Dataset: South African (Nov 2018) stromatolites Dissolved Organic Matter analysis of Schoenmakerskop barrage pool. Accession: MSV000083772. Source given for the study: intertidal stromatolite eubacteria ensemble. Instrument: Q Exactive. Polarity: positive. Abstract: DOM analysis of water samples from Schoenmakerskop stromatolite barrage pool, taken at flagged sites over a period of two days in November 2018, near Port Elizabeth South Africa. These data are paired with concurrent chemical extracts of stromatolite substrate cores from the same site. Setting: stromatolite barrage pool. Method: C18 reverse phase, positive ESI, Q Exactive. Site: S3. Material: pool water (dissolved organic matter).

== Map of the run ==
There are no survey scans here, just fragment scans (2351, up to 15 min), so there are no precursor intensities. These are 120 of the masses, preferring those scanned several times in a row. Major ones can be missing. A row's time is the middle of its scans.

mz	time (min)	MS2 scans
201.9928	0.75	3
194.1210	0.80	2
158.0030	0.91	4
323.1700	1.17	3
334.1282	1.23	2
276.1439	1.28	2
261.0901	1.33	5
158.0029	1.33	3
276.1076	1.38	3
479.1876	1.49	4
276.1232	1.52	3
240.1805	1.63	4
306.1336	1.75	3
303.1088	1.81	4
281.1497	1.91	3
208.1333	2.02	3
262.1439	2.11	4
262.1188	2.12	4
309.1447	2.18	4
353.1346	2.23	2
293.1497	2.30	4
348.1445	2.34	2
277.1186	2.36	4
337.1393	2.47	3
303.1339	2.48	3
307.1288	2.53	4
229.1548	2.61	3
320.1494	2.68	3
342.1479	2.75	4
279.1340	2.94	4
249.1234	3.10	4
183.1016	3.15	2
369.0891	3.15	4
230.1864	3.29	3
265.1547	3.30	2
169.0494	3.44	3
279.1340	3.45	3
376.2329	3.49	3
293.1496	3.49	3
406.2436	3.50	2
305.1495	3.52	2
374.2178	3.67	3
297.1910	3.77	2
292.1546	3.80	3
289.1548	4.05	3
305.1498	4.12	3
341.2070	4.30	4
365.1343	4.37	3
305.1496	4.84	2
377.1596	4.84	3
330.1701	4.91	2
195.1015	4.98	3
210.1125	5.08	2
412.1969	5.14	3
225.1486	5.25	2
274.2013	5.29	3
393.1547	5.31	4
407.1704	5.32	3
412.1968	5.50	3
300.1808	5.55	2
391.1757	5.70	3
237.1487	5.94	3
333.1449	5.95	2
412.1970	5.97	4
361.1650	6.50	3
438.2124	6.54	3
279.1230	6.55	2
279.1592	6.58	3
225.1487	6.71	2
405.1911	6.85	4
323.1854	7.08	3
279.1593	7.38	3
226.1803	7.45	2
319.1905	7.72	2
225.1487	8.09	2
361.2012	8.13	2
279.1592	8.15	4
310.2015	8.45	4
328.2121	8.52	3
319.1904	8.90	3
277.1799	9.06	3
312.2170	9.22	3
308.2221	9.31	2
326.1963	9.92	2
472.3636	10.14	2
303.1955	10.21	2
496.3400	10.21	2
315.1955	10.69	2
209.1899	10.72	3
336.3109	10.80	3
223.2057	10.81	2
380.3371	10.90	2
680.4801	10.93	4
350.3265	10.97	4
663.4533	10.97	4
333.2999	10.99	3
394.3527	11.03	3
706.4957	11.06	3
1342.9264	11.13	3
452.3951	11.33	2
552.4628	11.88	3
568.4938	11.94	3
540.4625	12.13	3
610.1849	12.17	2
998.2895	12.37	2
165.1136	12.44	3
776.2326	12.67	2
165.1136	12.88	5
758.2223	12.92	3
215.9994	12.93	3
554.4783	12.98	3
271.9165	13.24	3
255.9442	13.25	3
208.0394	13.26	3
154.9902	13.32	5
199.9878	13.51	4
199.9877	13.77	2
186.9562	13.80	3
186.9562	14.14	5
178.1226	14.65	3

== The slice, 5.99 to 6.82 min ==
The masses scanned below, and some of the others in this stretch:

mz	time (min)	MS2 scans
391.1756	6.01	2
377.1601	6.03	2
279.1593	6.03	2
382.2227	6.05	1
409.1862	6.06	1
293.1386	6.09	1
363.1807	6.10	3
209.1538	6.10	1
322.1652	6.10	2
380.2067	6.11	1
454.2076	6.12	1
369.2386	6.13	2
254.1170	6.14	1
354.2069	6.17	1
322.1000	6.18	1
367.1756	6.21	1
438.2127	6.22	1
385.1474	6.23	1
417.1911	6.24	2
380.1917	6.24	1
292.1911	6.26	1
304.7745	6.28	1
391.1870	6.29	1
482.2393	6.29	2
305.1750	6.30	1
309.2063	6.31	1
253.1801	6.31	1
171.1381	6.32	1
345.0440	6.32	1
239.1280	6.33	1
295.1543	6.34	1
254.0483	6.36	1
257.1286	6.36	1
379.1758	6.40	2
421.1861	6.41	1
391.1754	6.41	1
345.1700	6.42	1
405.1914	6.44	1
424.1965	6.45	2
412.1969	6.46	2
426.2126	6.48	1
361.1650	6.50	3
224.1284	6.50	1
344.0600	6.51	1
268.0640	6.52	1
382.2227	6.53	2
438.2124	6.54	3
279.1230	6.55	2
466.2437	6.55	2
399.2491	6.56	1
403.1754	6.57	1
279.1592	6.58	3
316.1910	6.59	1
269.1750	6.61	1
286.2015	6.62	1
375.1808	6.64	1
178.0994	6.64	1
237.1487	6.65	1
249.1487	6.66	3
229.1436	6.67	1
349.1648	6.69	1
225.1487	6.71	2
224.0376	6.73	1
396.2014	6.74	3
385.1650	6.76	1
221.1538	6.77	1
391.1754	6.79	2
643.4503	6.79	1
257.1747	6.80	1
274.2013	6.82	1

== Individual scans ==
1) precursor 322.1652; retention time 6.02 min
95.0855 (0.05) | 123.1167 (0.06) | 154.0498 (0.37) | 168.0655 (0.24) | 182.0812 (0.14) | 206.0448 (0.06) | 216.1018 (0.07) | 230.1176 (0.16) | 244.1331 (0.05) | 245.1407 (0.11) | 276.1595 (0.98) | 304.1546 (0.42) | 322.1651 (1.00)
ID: C17H24NO5+; most likely C17H23NO5 as [M+H]+. No structure assigned. (p = 0.98).
Assigned peaks:
  322.1651 precursor
  304.1546 C17H22NO4+
  276.1595 C16H22NO3+
  245.1407 C15H19NO2+•
  244.1331 C15H18NO2+
  230.1176 C14H16NO2+
  216.1018 C13H14NO2+
  206.0448 C10H8NO4+
  182.0812 C9H12NO3+
  168.0655 C8H10NO3+
  154.0498 C7H8NO3+
  123.1167 C9H15+
  95.0855 C7H11+

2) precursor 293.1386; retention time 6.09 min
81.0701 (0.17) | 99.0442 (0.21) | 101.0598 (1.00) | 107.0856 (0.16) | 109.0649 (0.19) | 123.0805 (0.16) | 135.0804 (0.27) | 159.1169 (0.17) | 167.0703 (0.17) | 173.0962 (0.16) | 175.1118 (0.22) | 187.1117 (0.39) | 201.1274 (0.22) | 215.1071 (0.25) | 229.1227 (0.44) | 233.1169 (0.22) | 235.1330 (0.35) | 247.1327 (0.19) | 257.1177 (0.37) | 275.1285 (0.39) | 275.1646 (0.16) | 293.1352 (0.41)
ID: Ion formula C16H21O5+; adduct and structure open. (p = 0.99).
Assigned peaks:
  293.1352 precursor
  275.1285 C16H19O4+
  257.1177 C16H17O3+
  247.1327 C15H19O3+
  235.1330 C14H19O3+
  233.1169 C14H17O3+
  229.1227 C15H17O2+
  215.1071 C14H15O2+
  201.1274 C14H17O+
  187.1117 C13H15O+
  175.1118 C12H15O+
  173.0962 C12H13O+
  167.0703 C9H11O3+
  159.1169 C12H15+
  135.0804 C9H11O+
  109.0649 C7H9O+
  107.0856 C8H11+
  101.0598 C5H9O2+
  99.0442 C5H7O2+
  81.0701 C6H9+

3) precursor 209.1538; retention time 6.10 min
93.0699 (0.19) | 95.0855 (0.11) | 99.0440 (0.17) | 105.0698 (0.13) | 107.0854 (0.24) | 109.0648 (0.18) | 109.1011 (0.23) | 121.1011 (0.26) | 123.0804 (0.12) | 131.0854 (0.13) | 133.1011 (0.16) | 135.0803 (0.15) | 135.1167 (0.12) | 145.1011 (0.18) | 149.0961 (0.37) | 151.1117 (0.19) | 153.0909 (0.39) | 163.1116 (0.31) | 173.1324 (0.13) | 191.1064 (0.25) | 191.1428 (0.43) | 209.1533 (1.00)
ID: Ion formula C13H21O2+; adduct and structure open. (p = 1.00).
Assigned peaks:
  209.1533 precursor
  191.1428 C13H19O+
  173.1324 C13H17+
  163.1116 C11H15O+
  153.0909 C9H13O2+
  151.1117 C10H15O+
  149.0961 C10H13O+
  145.1011 C11H13+
  135.1167 C10H15+
  135.0803 C9H11O+
  131.0854 C10H11+
  109.1011 C8H13+
  109.0648 C7H9O+
  107.0854 C8H11+
  105.0698 C8H9+
  99.0440 C5H7O2+
  95.0855 C7H11+
  93.0699 C7H9+

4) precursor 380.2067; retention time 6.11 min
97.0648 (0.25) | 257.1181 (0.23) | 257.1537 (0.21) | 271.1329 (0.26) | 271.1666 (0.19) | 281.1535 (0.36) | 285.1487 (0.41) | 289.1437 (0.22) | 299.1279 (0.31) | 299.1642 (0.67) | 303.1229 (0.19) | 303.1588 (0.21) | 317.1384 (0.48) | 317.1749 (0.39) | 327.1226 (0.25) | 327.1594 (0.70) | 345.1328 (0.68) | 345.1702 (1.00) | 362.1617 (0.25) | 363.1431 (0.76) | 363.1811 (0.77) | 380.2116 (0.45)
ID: C20H30NO6+; most likely C20H26O6 as [M+NH4]+. No structure assigned. (p = 0.97).
Assigned peaks:
  363.1811 C20H27O6+
  345.1702 C20H25O5+
  327.1594 C20H23O4+
  317.1749 C19H25O4+
  317.1384 C18H21O5+
  303.1588 C18H23O4+
  303.1229 C17H19O5+
  299.1642 C19H23O3+
  299.1279 C18H19O4+
  289.1437 C17H21O4+
  285.1487 C18H21O3+
  281.1535 C19H21O2+
  271.1329 C17H19O3+
  257.1537 C17H21O2+
  97.0648 C6H9O+

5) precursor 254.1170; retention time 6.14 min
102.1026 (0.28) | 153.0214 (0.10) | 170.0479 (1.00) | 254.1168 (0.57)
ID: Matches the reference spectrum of Proguanil. Formula C11H16ClN5, ion [M+H]+, structure CC(C)N=C(N)N=C(N)Nc1ccc(Cl)cc1. Compound class: Organic nitrogen compounds / Organonitrogen compounds.
Assigned peaks:
  254.1168 precursor
  170.0479 C7H9ClN3+ (*N=C(N)Nc1ccc(Cl)cc1)
  153.0214 C7H6ClN2+
  102.1026 C4H12N3+

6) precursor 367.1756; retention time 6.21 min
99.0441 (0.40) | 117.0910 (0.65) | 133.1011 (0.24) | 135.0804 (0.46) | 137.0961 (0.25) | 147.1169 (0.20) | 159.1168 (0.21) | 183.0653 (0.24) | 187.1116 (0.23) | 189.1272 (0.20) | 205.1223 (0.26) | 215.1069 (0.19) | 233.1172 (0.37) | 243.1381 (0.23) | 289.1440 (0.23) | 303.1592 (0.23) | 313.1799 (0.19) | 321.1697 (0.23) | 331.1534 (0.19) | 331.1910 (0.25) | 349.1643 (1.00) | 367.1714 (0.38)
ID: Ion formula C19H27O7+; adduct and structure open. (p = 1.00).
Assigned peaks:
  367.1714 precursor
  349.1643 C19H25O6+
  331.1534 C19H23O5+
  321.1697 C18H25O5+
  303.1592 C18H23O4+
  289.1440 C17H21O4+
  243.1381 C16H19O2+
  233.1172 C14H17O3+
  215.1069 C14H15O2+
  205.1223 C13H17O2+
  189.1272 C13H17O+
  187.1116 C13H15O+
  183.0653 C9H11O4+
  159.1168 C12H15+
  147.1169 C11H15+
  137.0961 C9H13O+
  135.0804 C9H11O+
  117.0910 C6H13O2+
  99.0441 C5H7O2+

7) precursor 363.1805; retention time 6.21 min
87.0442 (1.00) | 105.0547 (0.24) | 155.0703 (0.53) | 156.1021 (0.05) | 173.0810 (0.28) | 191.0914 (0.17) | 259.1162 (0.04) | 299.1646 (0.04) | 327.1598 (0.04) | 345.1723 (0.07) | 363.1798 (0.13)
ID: C20H27O6+; most likely C20H26O6 as [M+H]+. No structure assigned. (p = 0.72).
Assigned peaks:
  363.1798 precursor
  327.1598 C20H23O4+
  299.1646 C19H23O3+
  191.0914 C8H15O5+
  173.0810 C8H13O4+
  155.0703 C8H11O3+
  105.0547 C4H9O3+
  87.0442 C4H7O2+

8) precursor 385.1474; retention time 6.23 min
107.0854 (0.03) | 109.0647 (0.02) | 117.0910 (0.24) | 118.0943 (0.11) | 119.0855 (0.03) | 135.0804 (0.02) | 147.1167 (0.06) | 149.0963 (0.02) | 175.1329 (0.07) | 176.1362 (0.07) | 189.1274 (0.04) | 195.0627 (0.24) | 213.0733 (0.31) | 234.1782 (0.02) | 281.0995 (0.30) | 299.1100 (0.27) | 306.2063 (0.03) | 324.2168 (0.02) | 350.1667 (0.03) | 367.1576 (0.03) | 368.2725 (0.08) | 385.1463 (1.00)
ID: C16H26NaO9+; most likely C16H26O9 as [M+Na]+. No structure assigned. (p = 0.98).
Possible structures for C16H26O9 [M+Na]+ (probability):
  CC(O)CC(=O)OC(C)CC(=O)OC(C)CC(=O)OC(C)CC(=O)O, p=46%
  CCC(O)C(=O)OC(CC)C(=O)OC(CC)C(=O)OC(CC)C(=O)O, p=4%
  something else, p=50%
Assigned peaks:
  385.1463 precursor
  299.1100 C12H20NaO7+
  281.0995 C12H18NaO6+
  213.0733 C8H14NaO5+
  195.0627 C8H12NaO4+
  189.1274 C13H17O+
  175.1329 C9H19O3+
  149.0963 C10H13O+
  147.1167 C11H15+
  135.0804 C9H11O+
  119.0855 C9H11+
  117.0910 C6H13O2+
  109.0647 C7H9O+
  107.0854 C8H11+

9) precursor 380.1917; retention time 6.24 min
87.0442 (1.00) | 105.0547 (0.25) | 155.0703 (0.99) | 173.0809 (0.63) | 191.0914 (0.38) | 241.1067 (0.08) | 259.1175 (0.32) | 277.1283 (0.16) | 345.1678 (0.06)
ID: Appears at about the same time as scan 8, and the two masses fit one molecule, C16H26O9, as [M+Na]+ there and [M+NH4]+ here. Likely CC(O)CC(=O)OC(C)CC(=O)OC(C)CC(=O)OC(C)CC(=O)O (C16H26O9, [M+NH4]+). (p = 0.71). Class: Carboxylic acids and derivatives.
Possible structures for C16H26O9 [M+NH4]+ (probability):
  CC(O)CC(=O)OC(C)CC(=O)OC(C)CC(=O)OC(C)CC(=O)O, p=71%
  something else, p=29%
Assigned peaks:
  277.1283 C12H21O7+
  259.1175 C12H19O6+
  191.0914 C8H15O5+
  173.0809 C8H13O4+
  155.0703 C8H11O3+
  105.0547 C4H9O3+
  87.0442 C4H7O2+

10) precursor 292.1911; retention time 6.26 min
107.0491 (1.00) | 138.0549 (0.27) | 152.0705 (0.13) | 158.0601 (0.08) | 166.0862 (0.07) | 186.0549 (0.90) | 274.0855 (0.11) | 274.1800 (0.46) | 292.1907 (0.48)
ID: C17H26NO3+; most likely C17H25NO3 as [M+H]+. No structure assigned. (p = 0.91).
Assigned peaks:
  292.1907 precursor
  274.1800 C17H24NO2+
  166.0862 C9H12NO2+
  158.0601 C10H8NO+
  152.0705 C8H10NO2+
  138.0549 C7H8NO2+
  107.0491 C7H7O+

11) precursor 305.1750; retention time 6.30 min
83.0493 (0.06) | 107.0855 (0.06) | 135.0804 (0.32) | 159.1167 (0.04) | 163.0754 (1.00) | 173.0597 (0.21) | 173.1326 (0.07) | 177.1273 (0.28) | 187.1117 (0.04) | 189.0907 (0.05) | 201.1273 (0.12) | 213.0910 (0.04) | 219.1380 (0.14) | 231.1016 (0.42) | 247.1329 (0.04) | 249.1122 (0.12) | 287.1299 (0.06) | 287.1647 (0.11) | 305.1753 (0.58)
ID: Ion formula C18H25O4+; adduct and structure open. (p = 0.99).
Assigned peaks:
  305.1753 precursor
  287.1647 C18H23O3+
  249.1122 C14H17O4+
  247.1329 C15H19O3+
  231.1016 C14H15O3+
  219.1380 C14H19O2+
  201.1273 C14H17O+
  189.0907 C12H13O2+
  187.1117 C13H15O+
  177.1273 C12H17O+
  173.1326 C13H17+
  173.0597 C11H9O2+
  163.0754 C10H11O2+
  159.1167 C12H15+
  135.0804 C9H11O+
  107.0855 C8H11+
  83.0493 C5H7O+

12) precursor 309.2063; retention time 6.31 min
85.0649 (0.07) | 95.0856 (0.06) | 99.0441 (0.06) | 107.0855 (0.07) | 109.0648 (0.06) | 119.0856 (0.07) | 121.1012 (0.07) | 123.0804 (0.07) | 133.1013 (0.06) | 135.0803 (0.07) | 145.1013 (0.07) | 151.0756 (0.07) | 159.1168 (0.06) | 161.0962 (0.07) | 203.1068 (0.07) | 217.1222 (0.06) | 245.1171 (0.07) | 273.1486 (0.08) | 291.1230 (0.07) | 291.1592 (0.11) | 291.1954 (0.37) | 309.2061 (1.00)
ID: Ion formula C18H29O4+; adduct and structure open. (p = 0.98).
Assigned peaks:
  309.2061 precursor
  291.1954 C18H27O3+
  161.0962 C11H13O+
  159.1168 C12H15+
  151.0756 C9H11O2+
  145.1013 C11H13+
  135.0803 C9H11O+
  119.0856 C9H11+
  109.0648 C7H9O+
  107.0855 C8H11+
  99.0441 C5H7O2+
  95.0856 C7H11+
  85.0649 C5H9O+

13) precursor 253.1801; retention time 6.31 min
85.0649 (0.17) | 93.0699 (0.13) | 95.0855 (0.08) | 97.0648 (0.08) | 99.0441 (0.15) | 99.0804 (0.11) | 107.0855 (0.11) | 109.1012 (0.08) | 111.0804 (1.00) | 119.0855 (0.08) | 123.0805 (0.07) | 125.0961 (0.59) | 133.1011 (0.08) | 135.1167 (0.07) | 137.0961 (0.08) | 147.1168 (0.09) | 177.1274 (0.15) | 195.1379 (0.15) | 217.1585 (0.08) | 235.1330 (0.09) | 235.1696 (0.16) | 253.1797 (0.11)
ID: Ion formula C15H25O3+; adduct and structure open. (p = 1.00).
Assigned peaks:
  253.1797 precursor
  235.1696 C15H23O2+
  217.1585 C15H21O+
  195.1379 C12H19O2+
  177.1274 C12H17O+
  147.1168 C11H15+
  137.0961 C9H13O+
  135.1167 C10H15+
  125.0961 C8H13O+
  119.0855 C9H11+
  111.0804 C7H11O+
  109.1012 C8H13+
  107.0855 C8H11+
  99.0804 C6H11O+
  99.0441 C5H7O2+
  97.0648 C6H9O+
  95.0855 C7H11+
  93.0699 C7H9+
  85.0649 C5H9O+

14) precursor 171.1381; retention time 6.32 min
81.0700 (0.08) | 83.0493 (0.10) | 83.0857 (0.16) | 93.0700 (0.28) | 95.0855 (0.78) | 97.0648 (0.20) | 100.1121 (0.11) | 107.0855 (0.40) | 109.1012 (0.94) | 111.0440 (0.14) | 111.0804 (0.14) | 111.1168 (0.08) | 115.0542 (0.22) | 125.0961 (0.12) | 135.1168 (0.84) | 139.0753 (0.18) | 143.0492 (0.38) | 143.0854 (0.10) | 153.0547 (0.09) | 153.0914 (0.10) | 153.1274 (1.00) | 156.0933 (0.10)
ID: C10H19O2+; most likely C10H18O2 as [M+H]+. No structure assigned. (p = 0.95).
Possible structures for C10H18O2 [M+H]+ (probability):
  3-propan-2-ylheptane-2,6-dione, CC(=O)CCC(C(C)=O)C(C)C, p=21%
  delta-Decalactone, CCCCCC1CCCC(=O)O1, p=8%
  decane-2,9-dione, CC(=O)CCCCCCC(C)=O, p=4%
  something else, p=67%
Assigned peaks:
  153.1274 C10H17O+
  135.1168 C10H15+
  125.0961 C8H13O+
  111.1168 C8H15+
  111.0804 C7H11O+
  109.1012 C8H13+
  107.0855 C8H11+
  97.0648 C6H9O+
  95.0855 C7H11+
  93.0700 C7H9+
  83.0857 C6H11+
  83.0493 C5H7O+
  81.0700 C6H9+

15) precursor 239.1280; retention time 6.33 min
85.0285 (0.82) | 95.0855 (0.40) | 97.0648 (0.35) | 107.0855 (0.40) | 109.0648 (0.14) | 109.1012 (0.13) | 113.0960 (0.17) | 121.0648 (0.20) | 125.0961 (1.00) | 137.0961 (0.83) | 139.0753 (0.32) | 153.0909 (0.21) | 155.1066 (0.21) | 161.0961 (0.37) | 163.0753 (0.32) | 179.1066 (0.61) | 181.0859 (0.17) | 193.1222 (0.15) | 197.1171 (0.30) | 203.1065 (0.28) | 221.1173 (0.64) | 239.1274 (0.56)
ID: C13H19O4+; most likely C13H18O4 as [M+H]+. No structure assigned. (p = 0.96).
Assigned peaks:
  239.1274 precursor
  221.1173 C13H17O3+
  203.1065 C13H15O2+
  197.1171 C11H17O3+
  193.1222 C12H17O2+
  181.0859 C10H13O3+
  179.1066 C11H15O2+
  163.0753 C10H11O2+
  161.0961 C11H13O+
  155.1066 C9H15O2+
  153.0909 C9H13O2+
  139.0753 C8H11O2+
  137.0961 C9H13O+
  125.0961 C8H13O+
  121.0648 C8H9O+
  113.0960 C7H13O+
  109.1012 C8H13+
  109.0648 C7H9O+
  107.0855 C8H11+
  97.0648 C6H9O+
  95.0855 C7H11+
  85.0285 C4H5O2+

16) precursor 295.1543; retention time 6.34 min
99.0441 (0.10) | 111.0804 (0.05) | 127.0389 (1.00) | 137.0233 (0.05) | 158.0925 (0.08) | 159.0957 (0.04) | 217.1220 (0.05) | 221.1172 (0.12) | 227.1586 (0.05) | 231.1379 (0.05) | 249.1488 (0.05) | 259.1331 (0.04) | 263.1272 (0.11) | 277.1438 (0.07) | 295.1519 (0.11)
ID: C16H23O5+; most likely C16H22O5 as [M+H]+. No structure assigned. (p = 0.93).
Assigned peaks:
  295.1519 precursor
  277.1438 C16H21O4+
  263.1272 C15H19O4+
  259.1331 C16H19O3+
  249.1488 C15H21O3+
  231.1379 C15H19O2+
  221.1172 C13H17O3+
  217.1220 C14H17O2+
  137.0233 C7H5O3+
  127.0389 C6H7O3+
  111.0804 C7H11O+
  99.0441 C5H7O2+

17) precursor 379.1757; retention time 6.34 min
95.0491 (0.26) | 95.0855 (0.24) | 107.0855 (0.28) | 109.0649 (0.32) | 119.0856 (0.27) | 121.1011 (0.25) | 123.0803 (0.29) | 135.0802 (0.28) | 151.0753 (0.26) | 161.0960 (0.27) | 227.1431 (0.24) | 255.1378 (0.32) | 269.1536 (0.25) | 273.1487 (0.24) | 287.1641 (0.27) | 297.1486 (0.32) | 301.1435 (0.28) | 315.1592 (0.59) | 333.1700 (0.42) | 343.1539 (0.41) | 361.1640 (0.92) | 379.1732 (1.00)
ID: Ion formula C20H27O7+; adduct and structure open. (p = 1.00).
Assigned peaks:
  379.1732 precursor
  361.1640 C20H25O6+
  343.1539 C20H23O5+
  333.1700 C19H25O5+
  315.1592 C19H23O4+
  301.1435 C18H21O4+
  297.1486 C19H21O3+
  287.1641 C18H23O3+
  273.1487 C17H21O3+
  269.1536 C18H21O2+
  255.1378 C17H19O2+
  227.1431 C16H19O+
  161.0960 C11H13O+
  151.0753 C9H11O2+
  135.0802 C9H11O+
  119.0856 C9H11+
  109.0649 C7H9O+
  107.0855 C8H11+
  95.0855 C7H11+
  95.0491 C6H7O+

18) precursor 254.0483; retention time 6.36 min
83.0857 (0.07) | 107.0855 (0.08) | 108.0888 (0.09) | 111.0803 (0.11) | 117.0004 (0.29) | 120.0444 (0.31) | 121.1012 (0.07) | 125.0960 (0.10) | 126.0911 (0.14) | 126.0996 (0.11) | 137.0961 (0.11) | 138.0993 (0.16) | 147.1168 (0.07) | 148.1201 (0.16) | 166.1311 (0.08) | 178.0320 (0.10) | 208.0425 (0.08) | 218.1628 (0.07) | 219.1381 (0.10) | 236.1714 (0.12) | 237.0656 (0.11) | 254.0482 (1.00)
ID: Best ion formula, uncertain: C11H12NO4S+.

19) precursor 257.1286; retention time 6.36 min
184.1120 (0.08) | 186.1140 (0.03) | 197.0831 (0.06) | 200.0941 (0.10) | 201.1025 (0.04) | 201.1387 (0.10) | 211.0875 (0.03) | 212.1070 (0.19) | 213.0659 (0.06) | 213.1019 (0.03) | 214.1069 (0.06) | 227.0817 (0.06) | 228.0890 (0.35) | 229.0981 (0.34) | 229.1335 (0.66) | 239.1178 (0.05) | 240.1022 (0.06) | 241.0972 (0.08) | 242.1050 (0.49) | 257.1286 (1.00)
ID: Ion formula C15H17N2O2+; adduct and structure open. (p = 1.00).
Assigned peaks:
  257.1286 precursor
  242.1050 C14H14N2O2+•
  241.0972 C14H13N2O2+
  240.1022 C15H14NO2+
  239.1178 C15H15N2O+
  229.1335 C14H17N2O+
  228.0890 C13H12N2O2+•
  227.0817 C13H11N2O2+
  213.1019 C13H13N2O+
  213.0659 C12H9N2O2+
  212.1070 C14H14NO+
  201.1387 C13H17N2+
  201.1025 C12H13N2O+
  200.0941 C12H12N2O+•
  184.1120 C13H14N+

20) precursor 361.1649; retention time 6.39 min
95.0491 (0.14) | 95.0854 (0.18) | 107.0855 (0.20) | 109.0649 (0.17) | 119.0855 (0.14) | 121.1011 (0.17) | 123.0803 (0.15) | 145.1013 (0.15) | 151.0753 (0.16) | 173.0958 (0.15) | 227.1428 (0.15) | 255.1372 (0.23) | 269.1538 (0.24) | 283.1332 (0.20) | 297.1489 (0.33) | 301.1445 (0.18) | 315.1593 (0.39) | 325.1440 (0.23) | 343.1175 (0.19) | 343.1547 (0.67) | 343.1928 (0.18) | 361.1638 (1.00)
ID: Ion formula C20H25O6+; adduct and structure open. (p = 1.00).
Assigned peaks:
  361.1638 precursor
  343.1547 C20H23O5+
  325.1440 C20H21O4+
  315.1593 C19H23O4+
  297.1489 C19H21O3+
  283.1332 C18H19O3+
  269.1538 C18H21O2+
  255.1372 C17H19O2+
  227.1428 C16H19O+
  173.0958 C12H13O+
  151.0753 C9H11O2+
  145.1013 C11H13+
  119.0855 C9H11+
  109.0649 C7H9O+
  107.0855 C8H11+
  95.0854 C7H11+
  95.0491 C6H7O+

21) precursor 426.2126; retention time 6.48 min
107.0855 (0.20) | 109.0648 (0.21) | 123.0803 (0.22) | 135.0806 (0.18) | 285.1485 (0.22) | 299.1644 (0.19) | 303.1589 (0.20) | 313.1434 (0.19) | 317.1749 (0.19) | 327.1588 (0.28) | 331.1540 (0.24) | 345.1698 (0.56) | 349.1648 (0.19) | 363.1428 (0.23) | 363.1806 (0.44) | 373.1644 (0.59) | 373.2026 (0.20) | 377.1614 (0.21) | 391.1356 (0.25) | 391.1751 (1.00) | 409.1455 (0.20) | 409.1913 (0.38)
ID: C21H32NO8+; most likely C21H28O8 as [M+NH4]+. No structure assigned. (p = 0.95).
Assigned peaks:
  391.1751 C21H27O7+
  373.1644 C21H25O6+
  363.1806 C20H27O6+
  363.1428 C19H23O7+
  349.1648 C19H25O6+
  345.1698 C20H25O5+
  331.1540 C19H23O5+
  327.1588 C20H23O4+
  317.1749 C19H25O4+
  313.1434 C19H21O4+
  303.1589 C18H23O4+
  299.1644 C19H23O3+
  285.1485 C18H21O3+
  135.0806 C9H11O+
  109.0648 C7H9O+
  107.0855 C8H11+

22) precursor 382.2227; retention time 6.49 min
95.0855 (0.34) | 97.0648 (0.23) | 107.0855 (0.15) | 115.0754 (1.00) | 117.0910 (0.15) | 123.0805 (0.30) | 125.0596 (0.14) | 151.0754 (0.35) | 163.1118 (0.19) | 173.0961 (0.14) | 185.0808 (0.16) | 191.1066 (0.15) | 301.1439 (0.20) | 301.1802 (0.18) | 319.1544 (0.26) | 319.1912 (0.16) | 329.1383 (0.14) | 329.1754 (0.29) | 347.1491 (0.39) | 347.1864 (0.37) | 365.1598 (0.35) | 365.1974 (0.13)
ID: C20H32NO6+; most likely C20H28O6 as [M+NH4]+. No structure assigned. (p = 0.97).
Assigned peaks:
  329.1754 C20H25O4+
  319.1912 C19H27O4+
  319.1544 C18H23O5+
  301.1802 C19H25O3+
  301.1439 C18H21O4+
  191.1066 C12H15O2+
  185.0808 C9H13O4+
  173.0961 C12H13O+
  163.1118 C11H15O+
  151.0754 C9H11O2+
  125.0596 C7H9O2+
  117.0910 C6H13O2+
  115.0754 C6H11O2+
  107.0855 C8H11+
  97.0648 C6H9O+
  95.0855 C7H11+

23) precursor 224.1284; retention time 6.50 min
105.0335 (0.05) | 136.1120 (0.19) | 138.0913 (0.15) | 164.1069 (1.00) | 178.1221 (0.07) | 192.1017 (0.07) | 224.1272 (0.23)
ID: Ion formula C12H18NO3+; adduct and structure open. (p = 1.00).
Assigned peaks:
  224.1272 precursor
  192.1017 C11H14NO2+
  178.1221 C11H16NO+
  164.1069 C10H14NO+
  138.0913 C8H12NO+
  136.1120 C9H14N+
  105.0335 C7H5O+

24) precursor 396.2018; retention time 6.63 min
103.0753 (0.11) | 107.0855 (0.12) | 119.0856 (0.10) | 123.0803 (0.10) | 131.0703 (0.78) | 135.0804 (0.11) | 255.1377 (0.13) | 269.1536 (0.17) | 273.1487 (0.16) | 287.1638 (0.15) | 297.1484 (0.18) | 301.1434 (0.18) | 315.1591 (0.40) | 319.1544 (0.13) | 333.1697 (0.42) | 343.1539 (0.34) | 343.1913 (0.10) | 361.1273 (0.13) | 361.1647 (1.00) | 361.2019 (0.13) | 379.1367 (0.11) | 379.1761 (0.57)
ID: C20H30NO7+; most likely C20H26O7 as [M+NH4]+. No structure assigned. (p = 0.99).
Assigned peaks:
  379.1761 C20H27O7+
  361.1647 C20H25O6+
  343.1539 C20H23O5+
  333.1697 C19H25O5+
  319.1544 C18H23O5+
  315.1591 C19H23O4+
  301.1434 C18H21O4+
  297.1484 C19H21O3+
  287.1638 C18H23O3+
  273.1487 C17H21O3+
  269.1536 C18H21O2+
  255.1377 C17H19O2+
  135.0804 C9H11O+
  131.0703 C6H11O3+
  119.0856 C9H11+
  107.0855 C8H11+
  103.0753 C5H11O2+

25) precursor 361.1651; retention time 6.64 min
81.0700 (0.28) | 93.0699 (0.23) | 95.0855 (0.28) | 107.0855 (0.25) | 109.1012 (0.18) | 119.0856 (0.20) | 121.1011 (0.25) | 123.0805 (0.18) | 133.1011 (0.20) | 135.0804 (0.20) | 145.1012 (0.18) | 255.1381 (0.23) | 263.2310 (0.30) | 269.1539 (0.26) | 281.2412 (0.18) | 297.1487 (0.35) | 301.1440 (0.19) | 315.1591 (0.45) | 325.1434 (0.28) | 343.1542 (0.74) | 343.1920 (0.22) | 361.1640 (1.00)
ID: Ion formula C20H25O6+; adduct and structure open. (p = 1.00).
Assigned peaks:
  361.1640 precursor
  343.1542 C20H23O5+
  325.1434 C20H21O4+
  315.1591 C19H23O4+
  301.1440 C18H21O4+
  297.1487 C19H21O3+
  269.1539 C18H21O2+
  255.1381 C17H19O2+
  145.1012 C11H13+
  135.0804 C9H11O+
  119.0856 C9H11+
  109.1012 C8H13+
  107.0855 C8H11+
  95.0855 C7H11+
  93.0699 C7H9+
  81.0700 C6H9+

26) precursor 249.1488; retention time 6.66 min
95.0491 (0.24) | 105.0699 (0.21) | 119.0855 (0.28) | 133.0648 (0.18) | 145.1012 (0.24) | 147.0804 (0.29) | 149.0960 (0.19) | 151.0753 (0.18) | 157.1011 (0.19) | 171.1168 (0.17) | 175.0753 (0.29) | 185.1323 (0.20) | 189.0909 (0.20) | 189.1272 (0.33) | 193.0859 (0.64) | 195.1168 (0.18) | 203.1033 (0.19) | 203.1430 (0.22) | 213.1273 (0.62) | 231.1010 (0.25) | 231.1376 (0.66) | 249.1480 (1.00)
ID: C15H21O3+; most likely C15H20O3 as [M+H]+. No structure assigned. (p = 0.88).
Assigned peaks:
  249.1480 precursor
  231.1376 C15H19O2+
  213.1273 C15H17O+
  203.1430 C14H19O+
  195.1168 C15H15+
  193.0859 C11H13O3+
  189.1272 C13H17O+
  189.0909 C12H13O2+
  185.1323 C14H17+
  175.0753 C11H11O2+
  171.1168 C13H15+
  157.1011 C12H13+
  151.0753 C9H11O2+
  149.0960 C10H13O+
  147.0804 C10H11O+
  145.1012 C11H13+
  133.0648 C9H9O+
  119.0855 C9H11+
  105.0699 C8H9+
  95.0491 C6H7O+

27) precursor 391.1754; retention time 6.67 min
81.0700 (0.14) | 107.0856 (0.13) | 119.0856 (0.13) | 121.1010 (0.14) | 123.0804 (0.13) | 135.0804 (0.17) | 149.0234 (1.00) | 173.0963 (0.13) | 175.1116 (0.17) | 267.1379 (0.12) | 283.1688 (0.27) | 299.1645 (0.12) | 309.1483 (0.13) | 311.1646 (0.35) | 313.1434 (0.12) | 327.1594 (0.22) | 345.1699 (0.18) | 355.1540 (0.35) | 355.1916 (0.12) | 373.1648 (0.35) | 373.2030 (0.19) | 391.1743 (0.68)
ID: Ion formula C21H27O7+; adduct and structure open. (p = 0.98).
Assigned peaks:
  391.1743 precursor
  373.1648 C21H25O6+
  355.1540 C21H23O5+
  345.1699 C20H25O5+
  327.1594 C20H23O4+
  313.1434 C19H21O4+
  311.1646 C20H23O3+
  309.1483 C20H21O3+
  299.1645 C19H23O3+
  283.1688 C19H23O2+
  267.1379 C18H19O2+
  175.1116 C12H15O+
  173.0963 C12H13O+
  149.0234 C8H5O3+
  135.0804 C9H11O+
  119.0856 C9H11+
  107.0856 C8H11+
  81.0700 C6H9+

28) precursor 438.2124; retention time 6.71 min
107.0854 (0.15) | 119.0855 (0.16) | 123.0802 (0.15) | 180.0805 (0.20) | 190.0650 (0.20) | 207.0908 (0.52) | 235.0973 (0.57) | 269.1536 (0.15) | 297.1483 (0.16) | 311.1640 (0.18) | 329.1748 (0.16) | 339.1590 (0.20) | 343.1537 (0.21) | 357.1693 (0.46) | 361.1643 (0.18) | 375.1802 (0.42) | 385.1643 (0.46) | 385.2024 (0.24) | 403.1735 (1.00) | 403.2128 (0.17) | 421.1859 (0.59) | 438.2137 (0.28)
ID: Ion formula C22H32NO8+; adduct and structure open. (p = 0.93).
Assigned peaks:
  438.2137 precursor
  421.1859 C22H29O8+
  403.1735 C22H27O7+
  385.1643 C22H25O6+
  375.1802 C21H27O6+
  361.1643 C20H25O6+
  357.1693 C21H25O5+
  343.1537 C20H23O5+
  339.1590 C21H23O4+
  329.1748 C20H25O4+
  311.1640 C20H23O3+
  297.1483 C19H21O3+
  269.1536 C18H21O2+
  235.0973 C13H15O4+
  190.0650 C14H8N+
  180.0805 C13H10N+
  119.0855 C9H11+
  107.0854 C8H11+

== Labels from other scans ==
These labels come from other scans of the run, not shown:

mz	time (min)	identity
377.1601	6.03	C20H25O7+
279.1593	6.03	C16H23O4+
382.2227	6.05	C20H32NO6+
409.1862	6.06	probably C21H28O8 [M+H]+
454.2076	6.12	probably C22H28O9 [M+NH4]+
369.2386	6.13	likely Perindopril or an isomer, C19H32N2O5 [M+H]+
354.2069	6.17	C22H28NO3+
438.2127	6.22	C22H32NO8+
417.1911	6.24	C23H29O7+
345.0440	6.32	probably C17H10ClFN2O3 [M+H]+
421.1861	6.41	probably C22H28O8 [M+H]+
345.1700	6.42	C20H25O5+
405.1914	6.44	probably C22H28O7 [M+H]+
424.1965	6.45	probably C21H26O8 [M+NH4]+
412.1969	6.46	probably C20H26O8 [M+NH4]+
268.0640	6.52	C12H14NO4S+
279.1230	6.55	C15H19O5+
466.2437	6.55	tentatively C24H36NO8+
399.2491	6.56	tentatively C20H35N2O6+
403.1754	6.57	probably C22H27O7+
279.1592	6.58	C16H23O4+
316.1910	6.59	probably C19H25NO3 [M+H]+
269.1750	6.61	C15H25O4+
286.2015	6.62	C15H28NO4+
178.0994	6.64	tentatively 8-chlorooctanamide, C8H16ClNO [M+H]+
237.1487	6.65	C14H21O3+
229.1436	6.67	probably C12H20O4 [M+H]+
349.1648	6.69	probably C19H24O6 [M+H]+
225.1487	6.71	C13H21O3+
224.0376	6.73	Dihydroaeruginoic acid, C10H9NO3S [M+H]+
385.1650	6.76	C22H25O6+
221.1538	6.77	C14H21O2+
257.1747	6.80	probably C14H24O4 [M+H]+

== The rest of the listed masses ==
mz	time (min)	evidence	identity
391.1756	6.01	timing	probably [M+H-H2O]+ of the molecule that gives 409.1862 (C21H28O8)
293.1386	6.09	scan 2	C16H21O5+
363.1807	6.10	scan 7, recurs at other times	probably C20H26O6 [M+H]+ (perhaps background, or a peak's tail)
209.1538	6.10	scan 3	C13H21O2+
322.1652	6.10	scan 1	probably C17H23NO5 [M+H]+
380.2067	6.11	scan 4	probably C20H26O6 [M+NH4]+
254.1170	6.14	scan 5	putatively Proguanil, C11H16ClN5 [M+H]+
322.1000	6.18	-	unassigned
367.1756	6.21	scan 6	C19H27O7+
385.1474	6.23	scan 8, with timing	probably [M+Na]+ of the molecule that gives 380.1917 (C16H26O9)
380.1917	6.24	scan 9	likely CC(O)CC(=O)OC(C)CC(=O)OC(C)CC(=O)OC(C)CC(=O)O, C16H26O9 [M+NH4]+
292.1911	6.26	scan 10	probably C17H25NO3 [M+H]+
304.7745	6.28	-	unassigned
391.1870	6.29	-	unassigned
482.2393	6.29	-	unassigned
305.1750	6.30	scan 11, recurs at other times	C18H25O4+ (perhaps background, or a peak's tail)
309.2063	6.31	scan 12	C18H29O4+
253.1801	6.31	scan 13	C15H25O3+
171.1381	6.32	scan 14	probably C10H18O2 [M+H]+
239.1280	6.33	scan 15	probably C13H18O4 [M+H]+
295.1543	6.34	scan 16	probably C16H22O5 [M+H]+
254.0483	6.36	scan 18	tentatively C11H12NO4S+
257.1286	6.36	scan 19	C15H17N2O2+
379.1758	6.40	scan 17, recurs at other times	C20H27O7+ (perhaps background, or a peak's tail)
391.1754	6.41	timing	probably [M+H-H2O]+ of the molecule that gives 426.2126 (C21H28O8)
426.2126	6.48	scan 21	probably C21H28O8 [M+NH4]+
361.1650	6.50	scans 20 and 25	C20H25O6+
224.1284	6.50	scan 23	C12H18NO3+
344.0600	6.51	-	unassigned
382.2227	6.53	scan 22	probably C20H28O6 [M+NH4]+
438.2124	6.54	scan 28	C22H32NO8+
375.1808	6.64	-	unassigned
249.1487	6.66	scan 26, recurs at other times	probably C15H20O3 [M+H]+ (perhaps background, or a peak's tail)
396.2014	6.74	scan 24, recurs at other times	probably C20H26O7 [M+NH4]+ (perhaps background, or a peak's tail)
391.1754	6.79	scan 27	C21H27O7+
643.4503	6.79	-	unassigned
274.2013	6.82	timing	probably [M+NH4]+ of the molecule that gives 257.1747 (C14H24O4)

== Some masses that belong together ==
- At 6.06 min, 2 masses probably come from one molecule, C21H28O8: 409.1862 [M+H]+ and 391.1756 [M+H-H2O]+.
- At 6.24 min, 2 masses probably come from one molecule, likely CC(O)CC(=O)OC(C)CC(=O)OC(C)CC(=O)OC(C)CC(=O)O (C16H26O9): 380.1917 [M+NH4]+ and 385.1474 [M+Na]+.
- At 6.48 min, 2 masses probably come from one molecule, C21H28O8: 426.2126 [M+NH4]+ and 391.1754 [M+H-H2O]+.
- At 6.80 min, 2 masses probably come from one molecule, C14H24O4: 257.1747 [M+H]+ and 274.2013 [M+NH4]+.